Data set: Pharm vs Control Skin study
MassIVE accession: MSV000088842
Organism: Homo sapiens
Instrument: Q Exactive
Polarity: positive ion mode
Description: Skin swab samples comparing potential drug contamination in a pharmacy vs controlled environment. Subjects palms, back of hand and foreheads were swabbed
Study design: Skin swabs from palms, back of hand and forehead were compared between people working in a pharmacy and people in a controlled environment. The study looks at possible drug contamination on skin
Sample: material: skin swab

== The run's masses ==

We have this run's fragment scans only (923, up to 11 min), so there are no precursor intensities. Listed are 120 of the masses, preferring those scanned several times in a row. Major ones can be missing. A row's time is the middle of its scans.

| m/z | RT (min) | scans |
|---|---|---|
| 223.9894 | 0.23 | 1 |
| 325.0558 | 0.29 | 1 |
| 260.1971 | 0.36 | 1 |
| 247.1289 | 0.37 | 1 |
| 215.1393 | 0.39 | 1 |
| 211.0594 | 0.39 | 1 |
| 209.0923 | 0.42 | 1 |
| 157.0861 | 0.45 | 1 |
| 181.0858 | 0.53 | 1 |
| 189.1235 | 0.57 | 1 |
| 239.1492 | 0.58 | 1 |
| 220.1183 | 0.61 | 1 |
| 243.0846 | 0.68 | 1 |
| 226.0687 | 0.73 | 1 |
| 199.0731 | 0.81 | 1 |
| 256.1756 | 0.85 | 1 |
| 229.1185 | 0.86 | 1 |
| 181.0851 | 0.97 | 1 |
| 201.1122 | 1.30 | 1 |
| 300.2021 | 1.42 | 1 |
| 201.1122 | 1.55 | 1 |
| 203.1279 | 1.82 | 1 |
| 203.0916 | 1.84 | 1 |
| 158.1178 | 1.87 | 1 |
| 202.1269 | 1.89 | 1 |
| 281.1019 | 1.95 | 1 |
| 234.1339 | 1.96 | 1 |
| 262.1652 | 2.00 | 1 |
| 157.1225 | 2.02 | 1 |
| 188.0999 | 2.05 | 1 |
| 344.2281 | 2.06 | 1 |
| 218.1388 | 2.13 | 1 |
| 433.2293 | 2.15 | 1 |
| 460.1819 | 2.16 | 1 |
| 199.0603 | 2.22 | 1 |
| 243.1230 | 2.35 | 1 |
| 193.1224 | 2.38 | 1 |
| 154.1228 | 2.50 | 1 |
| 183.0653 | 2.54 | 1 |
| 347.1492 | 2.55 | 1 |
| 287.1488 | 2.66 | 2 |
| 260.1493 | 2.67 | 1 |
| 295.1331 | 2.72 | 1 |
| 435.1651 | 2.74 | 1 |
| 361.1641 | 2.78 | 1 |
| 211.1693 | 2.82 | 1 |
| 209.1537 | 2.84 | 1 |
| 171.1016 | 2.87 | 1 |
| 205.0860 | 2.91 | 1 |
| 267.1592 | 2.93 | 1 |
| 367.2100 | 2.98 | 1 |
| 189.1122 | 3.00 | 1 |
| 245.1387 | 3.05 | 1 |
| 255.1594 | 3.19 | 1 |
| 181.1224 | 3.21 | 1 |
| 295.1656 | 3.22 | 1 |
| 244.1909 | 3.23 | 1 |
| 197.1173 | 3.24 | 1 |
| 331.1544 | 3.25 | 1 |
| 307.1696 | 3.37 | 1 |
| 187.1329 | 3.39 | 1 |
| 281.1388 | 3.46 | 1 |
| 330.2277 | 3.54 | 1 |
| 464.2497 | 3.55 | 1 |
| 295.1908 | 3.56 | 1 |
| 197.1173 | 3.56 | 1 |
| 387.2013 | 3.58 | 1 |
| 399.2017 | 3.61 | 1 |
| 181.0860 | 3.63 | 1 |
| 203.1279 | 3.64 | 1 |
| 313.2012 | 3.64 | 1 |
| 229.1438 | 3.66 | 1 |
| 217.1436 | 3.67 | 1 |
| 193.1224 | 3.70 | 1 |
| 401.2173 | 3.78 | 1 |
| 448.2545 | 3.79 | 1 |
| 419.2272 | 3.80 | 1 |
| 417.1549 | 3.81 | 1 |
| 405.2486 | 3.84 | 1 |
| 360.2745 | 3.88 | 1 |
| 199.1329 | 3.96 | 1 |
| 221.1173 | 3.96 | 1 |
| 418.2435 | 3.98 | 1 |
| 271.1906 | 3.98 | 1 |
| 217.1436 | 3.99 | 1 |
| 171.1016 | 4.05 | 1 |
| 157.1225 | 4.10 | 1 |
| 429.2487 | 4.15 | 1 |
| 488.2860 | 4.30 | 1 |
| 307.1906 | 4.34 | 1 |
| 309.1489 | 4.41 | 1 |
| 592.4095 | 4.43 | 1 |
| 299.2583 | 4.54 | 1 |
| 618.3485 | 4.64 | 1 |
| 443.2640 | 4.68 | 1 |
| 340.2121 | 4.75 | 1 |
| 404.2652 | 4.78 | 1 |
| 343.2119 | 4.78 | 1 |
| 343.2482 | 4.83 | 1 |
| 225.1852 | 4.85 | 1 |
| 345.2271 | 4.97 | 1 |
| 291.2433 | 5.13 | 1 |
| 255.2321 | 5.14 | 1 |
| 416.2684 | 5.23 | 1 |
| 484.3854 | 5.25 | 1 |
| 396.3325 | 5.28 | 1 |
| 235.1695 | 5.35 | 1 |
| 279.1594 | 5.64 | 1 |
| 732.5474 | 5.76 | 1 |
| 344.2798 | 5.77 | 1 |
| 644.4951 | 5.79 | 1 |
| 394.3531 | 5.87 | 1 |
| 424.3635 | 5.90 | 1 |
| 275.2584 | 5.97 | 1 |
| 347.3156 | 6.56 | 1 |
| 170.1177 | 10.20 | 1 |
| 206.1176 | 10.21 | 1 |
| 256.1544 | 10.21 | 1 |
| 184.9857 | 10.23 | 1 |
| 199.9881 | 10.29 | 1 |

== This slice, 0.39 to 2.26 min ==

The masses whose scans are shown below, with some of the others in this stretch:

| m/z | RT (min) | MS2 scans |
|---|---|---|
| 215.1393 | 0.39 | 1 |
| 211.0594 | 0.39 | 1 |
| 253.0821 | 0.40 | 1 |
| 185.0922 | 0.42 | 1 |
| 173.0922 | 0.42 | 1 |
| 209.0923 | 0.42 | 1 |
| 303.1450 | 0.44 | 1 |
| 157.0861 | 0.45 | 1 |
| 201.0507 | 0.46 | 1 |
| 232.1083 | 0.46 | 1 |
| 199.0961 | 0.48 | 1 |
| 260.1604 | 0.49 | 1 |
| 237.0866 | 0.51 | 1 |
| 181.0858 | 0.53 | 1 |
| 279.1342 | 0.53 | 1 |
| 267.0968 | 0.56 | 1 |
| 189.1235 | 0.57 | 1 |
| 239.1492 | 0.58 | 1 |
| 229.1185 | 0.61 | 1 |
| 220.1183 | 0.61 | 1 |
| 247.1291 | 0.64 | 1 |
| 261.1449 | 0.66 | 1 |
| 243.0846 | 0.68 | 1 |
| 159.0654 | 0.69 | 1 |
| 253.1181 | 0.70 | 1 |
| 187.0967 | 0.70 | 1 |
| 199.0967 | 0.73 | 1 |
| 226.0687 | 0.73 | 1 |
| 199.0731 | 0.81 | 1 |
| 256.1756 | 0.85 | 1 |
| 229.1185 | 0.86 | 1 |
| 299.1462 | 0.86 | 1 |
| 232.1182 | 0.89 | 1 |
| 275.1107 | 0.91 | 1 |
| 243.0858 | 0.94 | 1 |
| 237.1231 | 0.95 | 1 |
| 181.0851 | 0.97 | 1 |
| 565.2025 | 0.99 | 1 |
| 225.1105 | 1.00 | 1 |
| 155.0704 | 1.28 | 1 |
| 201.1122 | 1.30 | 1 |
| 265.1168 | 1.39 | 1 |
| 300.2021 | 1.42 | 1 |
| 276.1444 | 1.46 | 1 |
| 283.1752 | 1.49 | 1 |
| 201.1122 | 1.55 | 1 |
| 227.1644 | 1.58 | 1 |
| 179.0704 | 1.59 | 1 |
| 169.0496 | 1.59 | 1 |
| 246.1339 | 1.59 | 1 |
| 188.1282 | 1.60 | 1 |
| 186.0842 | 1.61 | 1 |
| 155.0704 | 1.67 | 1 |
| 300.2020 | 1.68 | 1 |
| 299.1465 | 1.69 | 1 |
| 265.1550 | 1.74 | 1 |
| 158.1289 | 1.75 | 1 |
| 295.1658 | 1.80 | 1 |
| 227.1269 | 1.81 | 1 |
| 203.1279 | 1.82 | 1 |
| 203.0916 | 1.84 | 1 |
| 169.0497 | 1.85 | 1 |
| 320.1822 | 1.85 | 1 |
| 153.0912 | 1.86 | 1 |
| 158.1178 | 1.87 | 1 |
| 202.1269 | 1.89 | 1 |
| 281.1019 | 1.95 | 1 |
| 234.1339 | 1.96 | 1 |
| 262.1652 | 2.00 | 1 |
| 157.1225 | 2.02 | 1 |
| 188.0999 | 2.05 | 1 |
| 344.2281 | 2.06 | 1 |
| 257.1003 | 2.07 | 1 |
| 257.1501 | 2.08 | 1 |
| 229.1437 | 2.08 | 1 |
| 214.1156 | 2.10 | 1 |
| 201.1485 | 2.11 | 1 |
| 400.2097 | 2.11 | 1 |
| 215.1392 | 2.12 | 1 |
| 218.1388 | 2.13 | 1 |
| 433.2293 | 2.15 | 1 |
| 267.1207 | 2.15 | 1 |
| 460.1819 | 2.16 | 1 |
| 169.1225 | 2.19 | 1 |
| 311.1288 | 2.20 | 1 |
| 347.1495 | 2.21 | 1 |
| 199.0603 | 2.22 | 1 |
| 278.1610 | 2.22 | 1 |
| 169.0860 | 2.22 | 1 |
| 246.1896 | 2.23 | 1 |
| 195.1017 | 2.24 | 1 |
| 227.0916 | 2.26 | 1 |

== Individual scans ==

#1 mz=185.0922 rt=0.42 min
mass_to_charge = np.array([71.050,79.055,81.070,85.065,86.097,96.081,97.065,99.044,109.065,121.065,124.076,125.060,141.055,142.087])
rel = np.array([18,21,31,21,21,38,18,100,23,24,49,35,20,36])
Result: Ion C8H13N2O3+, likely [M+H]+ of C8H12N2O3; structure open. Confidence 0.77.
Peaks: 71.050 C4H7O+ | 79.055 C6H7+ | 81.070 C6H9+ | 85.065 C5H9O+ | 86.097 C5H12N+ (loss of C3HNO3) | 96.081 C6H10N+ (loss of C2H3NO3) | 97.065 C6H9O+ (loss of C2H4N2O2) | 99.044 C5H7O2+ (loss of C3H6N2O) | 109.065 C7H9O+ (loss of CH4N2O2) | 124.076 C7H10NO+ (loss of CH3NO2) | 125.060 C7H9O2+ (loss of CH4N2O) | 141.055 C7H9O3+ (loss of CH4N2) | 142.087 C7H12NO2+ (loss of HNCO)

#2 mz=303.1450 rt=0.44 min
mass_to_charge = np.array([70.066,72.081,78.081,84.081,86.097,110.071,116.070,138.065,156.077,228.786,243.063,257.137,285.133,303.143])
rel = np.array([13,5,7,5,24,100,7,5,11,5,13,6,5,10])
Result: Ion C15H19N4O3+, likely [M+H]+ of C15H18N4O3; structure open. Confidence 0.95.
Peaks: 70.066 C4H8N+ | 72.081 C4H10N+ | 84.081 C5H10N+ | 86.097 C5H12N+ | 110.071 C5H8N3+ | 116.070 C5H10NO2+ | 156.077 C6H10N3O2+ | 303.143 C15H19N4O3+ precursor
Chance of each structure for C15H18N4O3 [M+H]+: Histidinyl-Phenylalanine, NC(Cc1cnc[nH]1)C(=O)NC(Cc1ccccc1)C(=O)O, p=0.17 | other, p=0.83

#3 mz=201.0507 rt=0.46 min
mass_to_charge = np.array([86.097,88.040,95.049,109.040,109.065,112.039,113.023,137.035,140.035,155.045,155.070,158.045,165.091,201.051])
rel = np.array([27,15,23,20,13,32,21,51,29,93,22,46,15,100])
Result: Ion C7H9N2O5+, likely [M+H]+ of C7H8N2O5; structure open. Confidence 0.82.
Peaks: 88.040 C3H6NO2+ | 95.049 C6H7O+ | 109.040 C5H5N2O+ (loss of C2H4O4) | 112.039 C5H6NO2+ (loss of C2H3NO3) | 113.023 C5H5O3+ (loss of C2H4N2O2) | 137.035 C6H5N2O2+ (loss of CH2O2 + H2O) | 140.035 C6H6NO3+ (loss of CH3NO2) | 155.045 C6H7N2O3+ (loss of CH2O2) | 158.045 C6H8NO4+ (loss of HNCO) | 201.051 C7H9N2O5+ precursor
Chance of each structure for C7H8N2O5 [M+H]+: CC1=C(C(=O)O)C(C(=O)O)NC(=O)N1 (in silico), p=0.05 | O=C(O)C1=NOC2CNC(C(=O)O)C12, p=0.04 | CC1(C(=O)O)CC(C(=O)O)=NC(=O)N1 (in silico), p=0.03 | other, p=0.88

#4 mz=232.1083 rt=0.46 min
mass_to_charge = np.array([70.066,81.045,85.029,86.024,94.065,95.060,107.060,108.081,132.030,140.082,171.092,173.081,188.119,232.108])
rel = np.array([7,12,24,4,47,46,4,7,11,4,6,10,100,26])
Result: Composition C12H14N3O2+; not identified further. Confidence 0.98.
Peaks: 70.066 C4H8N+ | 81.045 C4H5N2+ | 85.029 C4H5O2+ | 94.065 C6H8N+ | 95.060 C5H7N2+ | 107.060 C6H7N2+ | 108.081 C7H10N+ | 171.092 C11H11N2+ (loss of CH3NO2) | 188.119 C11H14N3+ (loss of CO2) | 232.108 C12H14N3O2+ precursor

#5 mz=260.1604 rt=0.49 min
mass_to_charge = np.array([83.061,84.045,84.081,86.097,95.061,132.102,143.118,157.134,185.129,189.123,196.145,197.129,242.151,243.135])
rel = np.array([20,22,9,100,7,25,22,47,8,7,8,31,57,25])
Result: Ion C11H22N3O4+, likely [M+H]+ of C11H21N3O4; structure open. Confidence 0.97.
Peaks: 83.061 C4H7N2+ | 84.045 C4H6NO+ | 84.081 C5H10N+ | 86.097 C5H12N+ | 95.061 C5H7N2+ | 132.102 C6H14NO2+ | 143.118 C7H15N2O+ | 157.134 C8H17N2O+ | 185.129 C9H17N2O2+ (loss of C2H5NO2) | 189.123 C8H17N2O3+ (loss of C3H5NO) | 196.145 C10H18N3O+ (loss of CH2O2 + H2O) | 197.129 C10H17N2O2+ (loss of CH5NO2) | 242.151 C11H20N3O3+ (loss of H2O) | 243.135 C11H19N2O4+ (loss of NH3)

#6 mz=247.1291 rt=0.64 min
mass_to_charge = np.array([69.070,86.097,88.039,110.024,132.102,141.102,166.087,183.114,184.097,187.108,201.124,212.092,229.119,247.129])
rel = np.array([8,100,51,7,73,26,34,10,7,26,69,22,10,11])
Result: Ion C10H19N2O5+, likely [M+H]+ of C10H18N2O5; structure open. Confidence 0.93.
Peaks: 69.070 C5H9+ | 86.097 C5H12N+ | 88.039 C3H6NO2+ | 110.024 C5H4NO2+ | 132.102 C6H14NO2+ | 141.102 C7H13N2O+ | 166.087 C9H12NO2+ | 183.114 C9H15N2O2+ (loss of CH2O2 + H2O) | 184.097 C9H14NO3+ (loss of CH5NO2) | 187.108 C8H15N2O3+ (loss of C2H4O2) | 201.124 C9H17N2O3+ (loss of CH2O2) | 212.092 C10H14NO4+ (loss of H2O + NH3) | 229.119 C10H17N2O4+ (loss of H2O) | 247.129 C10H19N2O5+ precursor
Chance of each structure for C10H18N2O5 [M+H]+: beta-Aspartylleucine, CC(C)CC(NC(=O)CC(N)C(=O)O)C(=O)O, p=0.43 | Asp-Ile, CCC(C)C(NC(=O)C(N)CC(=O)O)C(=O)O, p=0.03 | other, p=0.54

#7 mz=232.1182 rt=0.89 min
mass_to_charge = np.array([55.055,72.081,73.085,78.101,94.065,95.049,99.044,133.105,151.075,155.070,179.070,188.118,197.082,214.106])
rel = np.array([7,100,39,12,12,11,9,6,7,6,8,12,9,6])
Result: Ion C10H18NO5+, likely [M+H]+ of C10H17NO5; structure open. Confidence 0.78.
Peaks: 55.055 C4H7+ | 72.081 C4H10N+ | 94.065 C6H8N+ | 95.049 C6H7O+ | 99.044 C5H7O2+ | 151.075 C9H11O2+ | 155.070 C8H11O3+ (loss of C2H7NO2) | 179.070 C10H11O3+ (loss of 2 H2O + NH3) | 197.082 C10H13O4+ (loss of H2O + NH3)

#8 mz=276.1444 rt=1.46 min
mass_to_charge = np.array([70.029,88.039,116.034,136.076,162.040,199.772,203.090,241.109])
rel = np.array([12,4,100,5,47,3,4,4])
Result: Ion formula probably C12H22NO6+. Confidence 0.69.
Peaks: 70.029 C3H4NO+ | 116.034 C4H6NO3+ | 136.076 C8H10NO+ | 162.040 C5H8NO5+

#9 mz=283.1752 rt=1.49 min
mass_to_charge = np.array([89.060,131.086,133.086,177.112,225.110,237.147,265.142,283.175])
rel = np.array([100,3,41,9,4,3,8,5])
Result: [M+H]+ of C12H26O7, probably Hexaethylene glycol, OCCOCCOCCOCCOCCOCCO. Confidence 0.82.
Peaks: 89.060 C4H9O2+ from *CCOCCO | 133.086 C6H13O3+ from *CCOCCOCCO | 177.112 C8H17O4+ from *CCOCCOCCOCCO | 283.175 C12H27O7+ precursor
Chance of each structure for C12H26O7 [M+H]+: Hexaethylene glycol, OCCOCCOCCOCCOCCOCCO, p=0.82 | other, p=0.18

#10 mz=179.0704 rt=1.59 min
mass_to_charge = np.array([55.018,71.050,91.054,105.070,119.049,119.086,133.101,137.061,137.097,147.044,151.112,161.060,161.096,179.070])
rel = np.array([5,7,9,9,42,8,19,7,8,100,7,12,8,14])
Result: Tentatively Methyl 4-hydroxycinnamate, COC(=O)C=Cc1ccc(O)cc1 or a related isomer (C10H10O3, [M+H]+). Confidence 0.52.
Peaks: 55.018 C3H3O+ | 71.050 C4H7O+ | 91.054 C7H7+ (loss of C3H4O3) | 105.070 C8H9+ (loss of C2H2O3) | 119.049 C8H7O+ (loss of C2H4O2) | 137.061 C8H9O2+ (loss of C2H2O) | 147.044 C9H7O2+ (loss of CH4O) | 161.060 C10H9O2+ (loss of H2O) | 179.070 C10H11O3+ precursor
Chance of each structure for C10H10O3 [M+H]+: Methyl 4-hydroxycinnamate, COC(=O)C=Cc1ccc(O)cc1, p=0.38 | Coniferyl aldehyde, COc1cc(C=CC=O)ccc1O, p=0.07 | other, p=0.55

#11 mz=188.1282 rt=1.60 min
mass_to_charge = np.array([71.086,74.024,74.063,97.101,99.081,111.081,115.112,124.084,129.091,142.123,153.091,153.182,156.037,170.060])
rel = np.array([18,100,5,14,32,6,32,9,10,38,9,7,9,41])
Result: [M+H]+ of C9H17NO3; best candidate, uncertain: 2-amino-4-oxononanoic acid, CCCCCC(=O)CC(N)C(=O)O. Confidence 0.65.
Peaks: 71.086 C5H11+ | 74.024 C2H4NO2+ | 97.101 C7H13+ (loss of C2H5NO3) | 99.081 C6H11O+ (loss of C3H7NO2) | 111.081 C7H11O+ (loss of C2H7NO2) | 115.112 C7H15O+ (loss of C2H3NO2) | 129.091 C7H13O2+ (loss of C2H5NO) | 142.123 C8H16NO+ (loss of CH2O2) | 153.091 C9H13O2+ (loss of H2O + NH3)
Chance of each structure for C9H17NO3 [M+H]+: 2-amino-4-oxononanoic acid, CCCCCC(=O)CC(N)C(=O)O, p=0.65 | other, p=0.35

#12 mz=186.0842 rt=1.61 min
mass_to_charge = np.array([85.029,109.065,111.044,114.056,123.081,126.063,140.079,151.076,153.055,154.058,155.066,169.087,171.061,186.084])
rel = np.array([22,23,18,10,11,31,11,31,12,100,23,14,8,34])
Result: Composition C9H13O4+; not identified further. What was isolated is the M+1 isotope of that ion.

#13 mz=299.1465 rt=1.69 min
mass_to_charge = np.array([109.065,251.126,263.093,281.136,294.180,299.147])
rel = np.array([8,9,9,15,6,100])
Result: Ion formula probably C13H24NaO6+. Confidence 0.89.
Peaks: 109.065 C7H9O+ | 251.126 C12H20NaO4+ (loss of CH4O2) | 281.136 C13H22NaO5+ (loss of H2O) | 299.147 C13H24NaO6+ precursor

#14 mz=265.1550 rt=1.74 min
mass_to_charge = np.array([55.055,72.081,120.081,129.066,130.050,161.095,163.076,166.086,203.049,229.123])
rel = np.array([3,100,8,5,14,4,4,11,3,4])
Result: [M+H]+ of C14H20N2O3; probably Valylphenylalanine, CC(C)C(N)C(=O)NC(Cc1ccccc1)C(=O)O or a near isomer. Confidence 0.75.
Peaks: 72.081 C4H10N+ | 120.081 C8H10N+ | 129.066 C5H9N2O2+ | 130.050 C5H8NO3+ | 166.086 C9H12NO2+ (loss of C5H9NO)

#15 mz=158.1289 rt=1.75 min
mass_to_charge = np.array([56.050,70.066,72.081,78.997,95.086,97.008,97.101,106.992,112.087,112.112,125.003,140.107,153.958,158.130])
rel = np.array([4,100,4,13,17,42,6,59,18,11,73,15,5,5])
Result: Ion formula probably C7H16N3O+. Much of the strong signal is not assigned to this ion.

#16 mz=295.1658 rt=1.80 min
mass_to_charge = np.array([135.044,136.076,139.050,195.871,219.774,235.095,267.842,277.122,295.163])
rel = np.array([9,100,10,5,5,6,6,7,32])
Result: Ion C15H23N2O4+, likely [M+H]+ of C15H22N2O4; structure open. Confidence 0.91.
Peaks: 135.044 C8H7O2+ | 136.076 C8H10NO+ | 139.050 C6H7N2O2+ | 295.163 C15H23N2O4+ precursor
Chance of each structure for C15H22N2O4 [M+H]+: H-Tyr-Leu-OH, CC(C)CC(NC(=O)C(N)Cc1ccc(O)cc1)C(=O)O, p=0.06 | H-Tyr-Ile-OH, CCC(C)C(NC(=O)C(N)Cc1ccc(O)cc1)C(=O)O, p=0.04 | other, p=0.90

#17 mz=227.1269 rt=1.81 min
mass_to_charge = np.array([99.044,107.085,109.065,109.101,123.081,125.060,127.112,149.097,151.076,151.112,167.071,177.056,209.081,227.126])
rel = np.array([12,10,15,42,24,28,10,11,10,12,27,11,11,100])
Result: Small ions: 167.071 C9H11O3+, 151.112 C10H15O+, 151.076 C9H11O2+, 149.097 C10H13O+, 127.112 C8H15O+, 125.060 C7H9O2+, 109.101 C8H13+, 109.065 C7H9O+, 107.085 C8H11+, 99.044 C5H7O2+. No confident formula. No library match.

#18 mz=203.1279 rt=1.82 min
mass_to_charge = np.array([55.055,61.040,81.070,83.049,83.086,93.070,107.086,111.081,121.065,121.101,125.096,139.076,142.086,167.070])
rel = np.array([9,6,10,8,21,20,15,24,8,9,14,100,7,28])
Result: Tentatively Sebacic acid, O=C(O)CCCCCCCCC(=O)O or a related isomer (C10H18O4, [M+H]+). Confidence 0.52.
Peaks: 55.055 C4H7+ | 81.070 C6H9+ | 83.049 C5H7O+ | 83.086 C6H11+ | 93.070 C7H9+ | 107.086 C8H11+ | 111.081 C7H11O+ (loss of C3H8O3) | 121.065 C8H9O+ | 121.101 C9H13+ | 125.096 C8H13O+ (loss of C2H6O3) | 139.076 C8H11O2+
Chance of each structure for C10H18O4 [M+H]+: Sebacic acid, O=C(O)CCCCCCCCC(=O)O, p=0.43 | other, p=0.57

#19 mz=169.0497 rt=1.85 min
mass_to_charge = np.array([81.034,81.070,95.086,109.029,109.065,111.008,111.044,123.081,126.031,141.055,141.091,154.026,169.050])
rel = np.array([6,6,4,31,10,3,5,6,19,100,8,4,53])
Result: Ion C8H9O4+, likely [M+H]+ of C8H8O4; structure open. Confidence 0.83.
Peaks: 81.034 C5H5O+ (loss of C3H4O3) | 81.070 C6H9+ (loss of C2O4) | 109.029 C6H5O2+ (loss of C2H4O2) | 111.044 C6H7O2+ (loss of C2H2O2) | 126.031 C6H6O3+• | 141.055 C7H9O3+ (loss of CO) | 169.050 C8H9O4+ precursor

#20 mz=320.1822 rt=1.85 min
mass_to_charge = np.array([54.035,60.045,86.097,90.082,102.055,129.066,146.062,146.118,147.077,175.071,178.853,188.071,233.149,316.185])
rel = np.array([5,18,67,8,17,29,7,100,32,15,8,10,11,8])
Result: Ion C13H26N3O6+, likely [M+H]+ of C13H25N3O6; structure open. Confidence 0.97.
Peaks: 60.045 C2H6NO+ | 86.097 C5H12N+ | 102.055 C4H8NO2+ | 129.066 C5H9N2O2+ | 146.118 C7H16NO2+ | 147.077 C5H11N2O3+ | 175.071 C6H11N2O4+ | 188.071 C11H10NO2+ | 233.149 C10H21N2O4+ (loss of C3H5NO2)
Chance of each structure for C13H25N3O6 [M+H]+: COC(=O)C(CC(C)C)NC(=O)C(CO)NC(=O)C(N)CO (in silico), p=0.19 | CCC(C)C(NC(=O)C(CO)NC(=O)C(N)CO)C(=O)OC (in silico), p=0.03 | other, p=0.78

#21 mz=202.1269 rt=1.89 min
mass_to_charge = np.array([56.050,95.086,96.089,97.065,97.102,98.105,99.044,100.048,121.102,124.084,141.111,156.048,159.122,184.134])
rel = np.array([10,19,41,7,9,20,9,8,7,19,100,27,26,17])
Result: Composition C9H17N2O3+; not identified further. What was isolated is the M+1 isotope of that ion.

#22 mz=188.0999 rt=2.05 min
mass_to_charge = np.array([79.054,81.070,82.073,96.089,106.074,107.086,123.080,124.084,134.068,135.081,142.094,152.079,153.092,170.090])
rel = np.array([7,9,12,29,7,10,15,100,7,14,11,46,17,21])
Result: Composition C9H15O4+; not identified further. What was isolated is the M+1 isotope of that ion.

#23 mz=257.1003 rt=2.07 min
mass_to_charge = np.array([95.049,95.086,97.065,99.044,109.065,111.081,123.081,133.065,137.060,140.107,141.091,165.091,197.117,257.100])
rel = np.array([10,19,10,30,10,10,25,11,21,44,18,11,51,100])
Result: Ion C10H18NaO6+, likely [M+Na]+ of C10H18O6; structure open. This ion alone may not settle the call. Confidence 0.81.
Peaks: 95.049 C6H7O+ | 95.086 C7H11+ | 97.065 C6H9O+ | 99.044 C5H7O2+ | 109.065 C7H9O+ | 111.081 C7H11O+ | 133.065 C9H9O+ | 137.060 C8H9O2+ | 141.091 C8H13O2+ | 165.091 C10H13O2+ | 257.100 C10H18NaO6+ precursor

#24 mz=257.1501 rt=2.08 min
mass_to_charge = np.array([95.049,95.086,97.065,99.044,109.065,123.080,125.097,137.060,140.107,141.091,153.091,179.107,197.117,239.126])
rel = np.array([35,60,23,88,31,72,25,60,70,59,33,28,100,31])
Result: Ion formula probably C12H21N2O4+. This ion alone may not settle the call. Confidence 0.70.
Peaks: 95.049 C6H7O+ | 95.086 C7H11+ | 97.065 C6H9O+ | 99.044 C5H7O2+ | 109.065 C7H9O+ | 125.097 C8H13O+ | 137.060 C8H9O2+ | 140.107 C8H14NO+ | 141.091 C8H13O2+ | 153.091 C9H13O2+ | 179.107 C11H15O2+ (loss of CH6N2O2) | 197.117 C11H17O3+ (loss of CH4N2O)

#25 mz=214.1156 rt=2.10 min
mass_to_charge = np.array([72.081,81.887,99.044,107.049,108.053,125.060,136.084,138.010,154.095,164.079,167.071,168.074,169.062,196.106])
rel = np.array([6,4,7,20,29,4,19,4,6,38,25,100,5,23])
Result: Composition C11H17O4+; not identified further. What was isolated is the M+1 isotope of that ion.

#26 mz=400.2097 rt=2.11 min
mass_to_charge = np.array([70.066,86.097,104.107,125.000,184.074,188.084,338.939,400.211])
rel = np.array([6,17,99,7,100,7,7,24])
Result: Tentatively the lipid LPC 8:0;O (C16H34NO8P, [M+H]+). Confidence 0.62.
Peaks: 70.066 C4H8N+ | 86.097 C5H12N+ | 104.107 C5H14NO+ | 125.000 C2H6O4P+ | 184.074 C5H15NO4P+ | 400.211 C16H35NO8P+ precursor

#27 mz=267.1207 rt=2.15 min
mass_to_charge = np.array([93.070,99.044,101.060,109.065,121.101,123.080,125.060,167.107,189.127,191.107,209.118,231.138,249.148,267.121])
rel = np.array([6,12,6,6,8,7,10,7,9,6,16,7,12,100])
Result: Ion C12H20NaO5+, likely [M+Na]+ of C12H20O5; structure open. Confidence 0.85.
Peaks: 93.070 C7H9+ | 99.044 C5H7O2+ | 101.060 C5H9O2+ | 109.065 C7H9O+ | 121.101 C9H13+ | 125.060 C7H9O2+ | 167.107 C10H15O2+ | 191.107 C12H15O2+ | 209.118 C12H17O3+ | 267.121 C12H20NaO5+ precursor

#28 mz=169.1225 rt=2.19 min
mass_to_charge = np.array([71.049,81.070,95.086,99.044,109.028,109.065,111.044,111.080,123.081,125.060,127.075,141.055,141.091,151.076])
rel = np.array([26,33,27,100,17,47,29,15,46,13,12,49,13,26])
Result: Ion C10H17O2+, likely [M+H]+ of C10H16O2; structure open. Confidence 0.84.
Peaks: 71.049 C4H7O+ (loss of C6H10O) | 81.070 C6H9+ (loss of C4H8O2) | 95.086 C7H11+ (loss of C3H6O2) | 99.044 C5H7O2+ (loss of C5H10) | 109.065 C7H9O+ (loss of C3H8O) | 111.044 C6H7O2+ (loss of C4H10) | 111.080 C7H11O+ (loss of C3H6O) | 125.060 C7H9O2+ (loss of C3H8) | 127.075 C7H11O2+ (loss of C3H6) | 141.091 C8H13O2+ (loss of C2H4)

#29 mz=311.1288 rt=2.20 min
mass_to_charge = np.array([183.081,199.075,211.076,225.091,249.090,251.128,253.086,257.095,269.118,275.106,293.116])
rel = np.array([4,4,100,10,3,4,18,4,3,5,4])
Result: Ion C19H19O4+, likely [M+H]+ of C19H18O4; structure open. Confidence 0.80.
Peaks: 183.081 C13H11O+ | 211.076 C14H11O2+ | 225.091 C15H13O2+ (loss of C4H6O2) | 253.086 C16H13O3+ (loss of C3H6O) | 275.106 C19H15O2+ (loss of 2 H2O)
Chance of each structure for C19H18O4 [M+H]+: O=C1CCc2ccc(O)c(c2)-c2cc(ccc2O)CCC(=O)C1 (in silico), p=0.11 | O=C1C=CC(O)Cc2ccc(O)c(c2)-c2cc(ccc2O)CC1, p=0.06 | other, p=0.83

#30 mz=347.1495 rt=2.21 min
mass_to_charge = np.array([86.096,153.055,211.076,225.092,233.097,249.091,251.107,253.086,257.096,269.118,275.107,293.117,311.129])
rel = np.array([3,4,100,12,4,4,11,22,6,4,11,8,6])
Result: Tentatively Oc1ccc2cc1-c1cc(ccc1O)CC(O)C(O)CC(O)C(O)C2 or a related isomer (C19H22O6, [M+H]+). Confidence 0.50.
Peaks: 153.055 C8H9O3+ | 211.076 C14H11O2+ | 249.091 C17H13O2+ | 251.107 C17H15O2+ | 253.086 C16H13O3+ | 257.096 C19H13O+ | 269.118 C17H17O3+ (loss of C2H6O3) | 275.107 C19H15O2+ | 293.117 C19H17O3+ (loss of 3 H2O) | 311.129 C19H19O4+ (loss of 2 H2O)
Chance of each structure for C19H22O6 [M+H]+: Oc1ccc2cc1-c1cc(ccc1O)CC(O)C(O)CC(O)C(O)C2, p=0.35 | Oc1ccc2cc1-c1cc(ccc1O)CC(O)C(O)C(O)CC(O)C2, p=0.11 | other, p=0.54

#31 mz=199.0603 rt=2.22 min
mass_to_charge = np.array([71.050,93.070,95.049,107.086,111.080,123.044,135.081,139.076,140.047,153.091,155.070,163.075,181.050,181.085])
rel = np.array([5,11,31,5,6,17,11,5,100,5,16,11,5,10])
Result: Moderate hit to Syringic acid, COc1cc(C(=O)O)cc(OC)c1O; C9H10O5 as [M+H]+. The formula is firmer than the structure.
Peaks: 95.049 C6H7O+ | 123.044 C7H7O2+ (loss of C2H4O3) | 140.047 C7H8O3+• | 155.070 C8H11O3+ (loss of CO2) | 181.050 C9H9O4+ (loss of H2O)

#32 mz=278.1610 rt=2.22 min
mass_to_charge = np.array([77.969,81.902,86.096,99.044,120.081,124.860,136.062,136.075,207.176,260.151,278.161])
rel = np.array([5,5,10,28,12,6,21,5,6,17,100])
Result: Ion formula probably C12H24NO6+. This scan alone may not settle the call. Confidence 0.61.
Peaks: 99.044 C5H7O2+ | 260.151 C12H22NO5+ (loss of H2O) | 278.161 C12H24NO6+ precursor

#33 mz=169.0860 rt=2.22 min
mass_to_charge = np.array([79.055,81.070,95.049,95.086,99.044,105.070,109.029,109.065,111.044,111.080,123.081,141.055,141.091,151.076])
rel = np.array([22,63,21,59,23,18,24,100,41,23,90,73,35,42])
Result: Composition C9H13O3+; not identified further. Confidence 1.00.
Peaks: 79.055 C6H7+ (loss of C3H6O3) | 81.070 C6H9+ (loss of C3H4O3) | 95.049 C6H7O+ (loss of C3H6O2) | 95.086 C7H11+ (loss of C2H2O3) | 99.044 C5H7O2+ (loss of C4H6O) | 105.070 C8H9+ (loss of CH2O2 + H2O) | 109.029 C6H5O2+ (loss of C3H8O) | 109.065 C7H9O+ (loss of C2H4O2) | 111.044 C6H7O2+ (loss of C3H6O) | 111.080 C7H11O+ (loss of C2H2O2) | 141.055 C7H9O3+ (loss of C2H4) | 141.091 C8H13O2+ (loss of CO) | 151.076 C9H11O2+ (loss of H2O)

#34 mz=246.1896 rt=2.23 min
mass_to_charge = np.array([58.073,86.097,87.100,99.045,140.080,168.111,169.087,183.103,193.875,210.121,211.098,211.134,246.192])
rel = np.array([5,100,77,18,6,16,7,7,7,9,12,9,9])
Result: Ion formula probably C12H25N2O3+. What was isolated is the M+1 isotope of that ion. Confidence 0.59.

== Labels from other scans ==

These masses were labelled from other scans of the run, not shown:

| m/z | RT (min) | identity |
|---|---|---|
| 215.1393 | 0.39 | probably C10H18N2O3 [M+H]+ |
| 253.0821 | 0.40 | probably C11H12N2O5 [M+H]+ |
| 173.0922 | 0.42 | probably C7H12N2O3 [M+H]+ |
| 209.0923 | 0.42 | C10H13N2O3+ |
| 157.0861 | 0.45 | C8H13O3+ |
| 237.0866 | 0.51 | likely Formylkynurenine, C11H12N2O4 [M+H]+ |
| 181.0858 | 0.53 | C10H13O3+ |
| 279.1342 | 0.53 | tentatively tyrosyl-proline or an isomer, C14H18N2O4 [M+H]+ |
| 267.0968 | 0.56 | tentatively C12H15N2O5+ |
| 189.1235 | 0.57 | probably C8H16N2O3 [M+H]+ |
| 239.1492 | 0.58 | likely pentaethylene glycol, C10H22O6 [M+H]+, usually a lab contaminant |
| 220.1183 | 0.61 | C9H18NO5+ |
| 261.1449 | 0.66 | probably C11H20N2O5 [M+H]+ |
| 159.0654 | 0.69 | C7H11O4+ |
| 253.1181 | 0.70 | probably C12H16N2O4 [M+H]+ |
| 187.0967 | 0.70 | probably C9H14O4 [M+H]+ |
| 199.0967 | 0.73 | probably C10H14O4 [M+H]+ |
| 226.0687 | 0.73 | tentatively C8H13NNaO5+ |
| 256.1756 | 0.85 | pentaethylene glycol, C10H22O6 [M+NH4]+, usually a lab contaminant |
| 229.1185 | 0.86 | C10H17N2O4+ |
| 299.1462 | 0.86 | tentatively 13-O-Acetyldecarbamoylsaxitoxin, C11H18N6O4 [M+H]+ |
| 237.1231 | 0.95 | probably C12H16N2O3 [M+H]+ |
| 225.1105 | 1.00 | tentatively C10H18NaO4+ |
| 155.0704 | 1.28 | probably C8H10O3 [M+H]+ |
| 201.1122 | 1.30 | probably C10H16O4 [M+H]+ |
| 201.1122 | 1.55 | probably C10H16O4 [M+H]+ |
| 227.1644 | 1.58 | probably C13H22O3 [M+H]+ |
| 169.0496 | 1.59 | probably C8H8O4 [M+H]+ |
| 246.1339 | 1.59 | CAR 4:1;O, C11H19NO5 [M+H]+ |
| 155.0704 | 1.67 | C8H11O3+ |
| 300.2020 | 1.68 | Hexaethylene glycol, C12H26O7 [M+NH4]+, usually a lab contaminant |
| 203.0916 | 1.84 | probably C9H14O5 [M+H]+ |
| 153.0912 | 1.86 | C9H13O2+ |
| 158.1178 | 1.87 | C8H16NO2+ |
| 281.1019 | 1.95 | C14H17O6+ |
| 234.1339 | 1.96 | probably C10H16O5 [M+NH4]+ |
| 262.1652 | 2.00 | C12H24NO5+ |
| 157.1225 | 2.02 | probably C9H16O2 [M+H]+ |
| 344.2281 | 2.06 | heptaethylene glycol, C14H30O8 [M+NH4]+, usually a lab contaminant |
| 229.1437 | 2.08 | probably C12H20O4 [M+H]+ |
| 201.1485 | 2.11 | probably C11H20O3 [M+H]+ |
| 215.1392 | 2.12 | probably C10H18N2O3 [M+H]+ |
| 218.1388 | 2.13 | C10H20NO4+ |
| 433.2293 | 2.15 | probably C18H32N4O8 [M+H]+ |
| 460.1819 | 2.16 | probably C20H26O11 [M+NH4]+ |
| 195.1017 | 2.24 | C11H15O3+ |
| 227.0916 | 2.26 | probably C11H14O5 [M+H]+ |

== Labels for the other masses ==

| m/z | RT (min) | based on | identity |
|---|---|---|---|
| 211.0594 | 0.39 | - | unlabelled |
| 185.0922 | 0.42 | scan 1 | probably C8H12N2O3 [M+H]+ |
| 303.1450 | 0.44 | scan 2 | probably C15H18N4O3 [M+H]+ |
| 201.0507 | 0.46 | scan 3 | probably C7H8N2O5 [M+H]+ |
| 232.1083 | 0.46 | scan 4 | C12H14N3O2+ |
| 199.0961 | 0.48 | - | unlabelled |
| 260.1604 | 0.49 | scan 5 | probably C11H21N3O4 [M+H]+ |
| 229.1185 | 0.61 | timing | probably [M+H-H2O]+ of the molecule that gives 247.1291 (C10H18N2O5) |
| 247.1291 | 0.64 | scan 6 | probably C10H18N2O5 [M+H]+ |
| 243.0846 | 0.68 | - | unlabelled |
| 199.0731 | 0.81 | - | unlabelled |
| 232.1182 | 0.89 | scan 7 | probably C10H17NO5 [M+H]+ |
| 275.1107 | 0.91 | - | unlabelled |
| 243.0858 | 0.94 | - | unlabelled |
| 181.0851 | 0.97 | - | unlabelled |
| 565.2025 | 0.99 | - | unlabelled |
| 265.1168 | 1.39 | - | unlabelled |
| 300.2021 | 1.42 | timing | probably [M+NH4]+ of the molecule that gives 283.1752 (likely Hexaethylene glycol), usually a lab contaminant |
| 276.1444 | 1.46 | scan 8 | tentatively C12H22NO6+ |
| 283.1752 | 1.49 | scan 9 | likely Hexaethylene glycol, C12H26O7 [M+H]+, usually a lab contaminant |
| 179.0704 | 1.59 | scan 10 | tentatively Methyl 4-hydroxycinnamate or an isomer, C10H10O3 [M+H]+ |
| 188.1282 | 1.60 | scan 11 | tentatively 2-amino-4-oxononanoic acid, C9H17NO3 [M+H]+ |
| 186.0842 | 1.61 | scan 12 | perhaps an isotope peak of C9H13O4+ |
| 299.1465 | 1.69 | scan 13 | tentatively C13H24NaO6+ |
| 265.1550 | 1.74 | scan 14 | likely Valylphenylalanine or an isomer, C14H20N2O3 [M+H]+ |
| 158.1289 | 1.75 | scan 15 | tentatively C7H16N3O+ (the spectrum may be mixed) |
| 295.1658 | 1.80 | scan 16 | probably C15H22N2O4 [M+H]+ |
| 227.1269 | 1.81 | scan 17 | unlabelled |
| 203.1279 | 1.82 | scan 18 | tentatively Sebacic acid or an isomer, C10H18O4 [M+H]+ |
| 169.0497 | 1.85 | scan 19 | probably C8H8O4 [M+H]+ |
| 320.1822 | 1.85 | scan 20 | probably C13H25N3O6 [M+H]+ |
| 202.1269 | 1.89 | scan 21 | perhaps an isotope peak of C9H17N2O3+ |
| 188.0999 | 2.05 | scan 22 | perhaps an isotope peak of C9H15O4+ |
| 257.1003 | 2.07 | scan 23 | probably C10H18O6 [M+Na]+ |
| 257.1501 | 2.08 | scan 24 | tentatively C12H21N2O4+ |
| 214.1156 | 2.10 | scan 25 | perhaps an isotope peak of C11H17O4+ |
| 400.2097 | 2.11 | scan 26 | tentatively LPC 8:0;O, C16H34NO8P [M+H]+ |
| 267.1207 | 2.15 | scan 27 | probably C12H20O5 [M+Na]+ |
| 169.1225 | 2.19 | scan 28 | probably C10H16O2 [M+H]+ |
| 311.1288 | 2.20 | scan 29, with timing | probably [M+H-2H2O]+ of the molecule that gives 347.1495 (tentatively Oc1ccc2cc1-c1cc(ccc1O)CC(O)C(O)CC(O)C(O)C2 or an isomer) |
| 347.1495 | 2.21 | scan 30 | tentatively Oc1ccc2cc1-c1cc(ccc1O)CC(O)C(O)CC(O)C(O)C2 or an isomer, C19H22O6 [M+H]+ |
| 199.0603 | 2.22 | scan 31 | tentatively Syringic acid or an isomer, C9H10O5 [M+H]+ |
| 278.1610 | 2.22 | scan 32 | tentatively C12H24NO6+ |
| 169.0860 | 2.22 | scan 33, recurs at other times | C9H13O3+ (perhaps background, or a peak's tail) |
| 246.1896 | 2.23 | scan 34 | perhaps an isotope peak of C12H25N2O3+ |

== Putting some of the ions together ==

- At 0.64 min, 2 masses probably come from one molecule, C10H18N2O5: 247.1291 [M+H]+ and 229.1185 [M+H-H2O]+.
- At 1.49 min, 2 masses probably come from one molecule, likely Hexaethylene glycol (C12H26O7), usually a lab contaminant: 283.1752 [M+H]+ and 300.2021 [M+NH4]+.
- At 2.21 min, 2 masses probably come from one molecule, tentatively Oc1ccc2cc1-c1cc(ccc1O)CC(O)C(O)CC(O)C(O)C2 or an isomer (C19H22O6): 347.1495 [M+H]+ and 311.1288 [M+H-2H2O]+.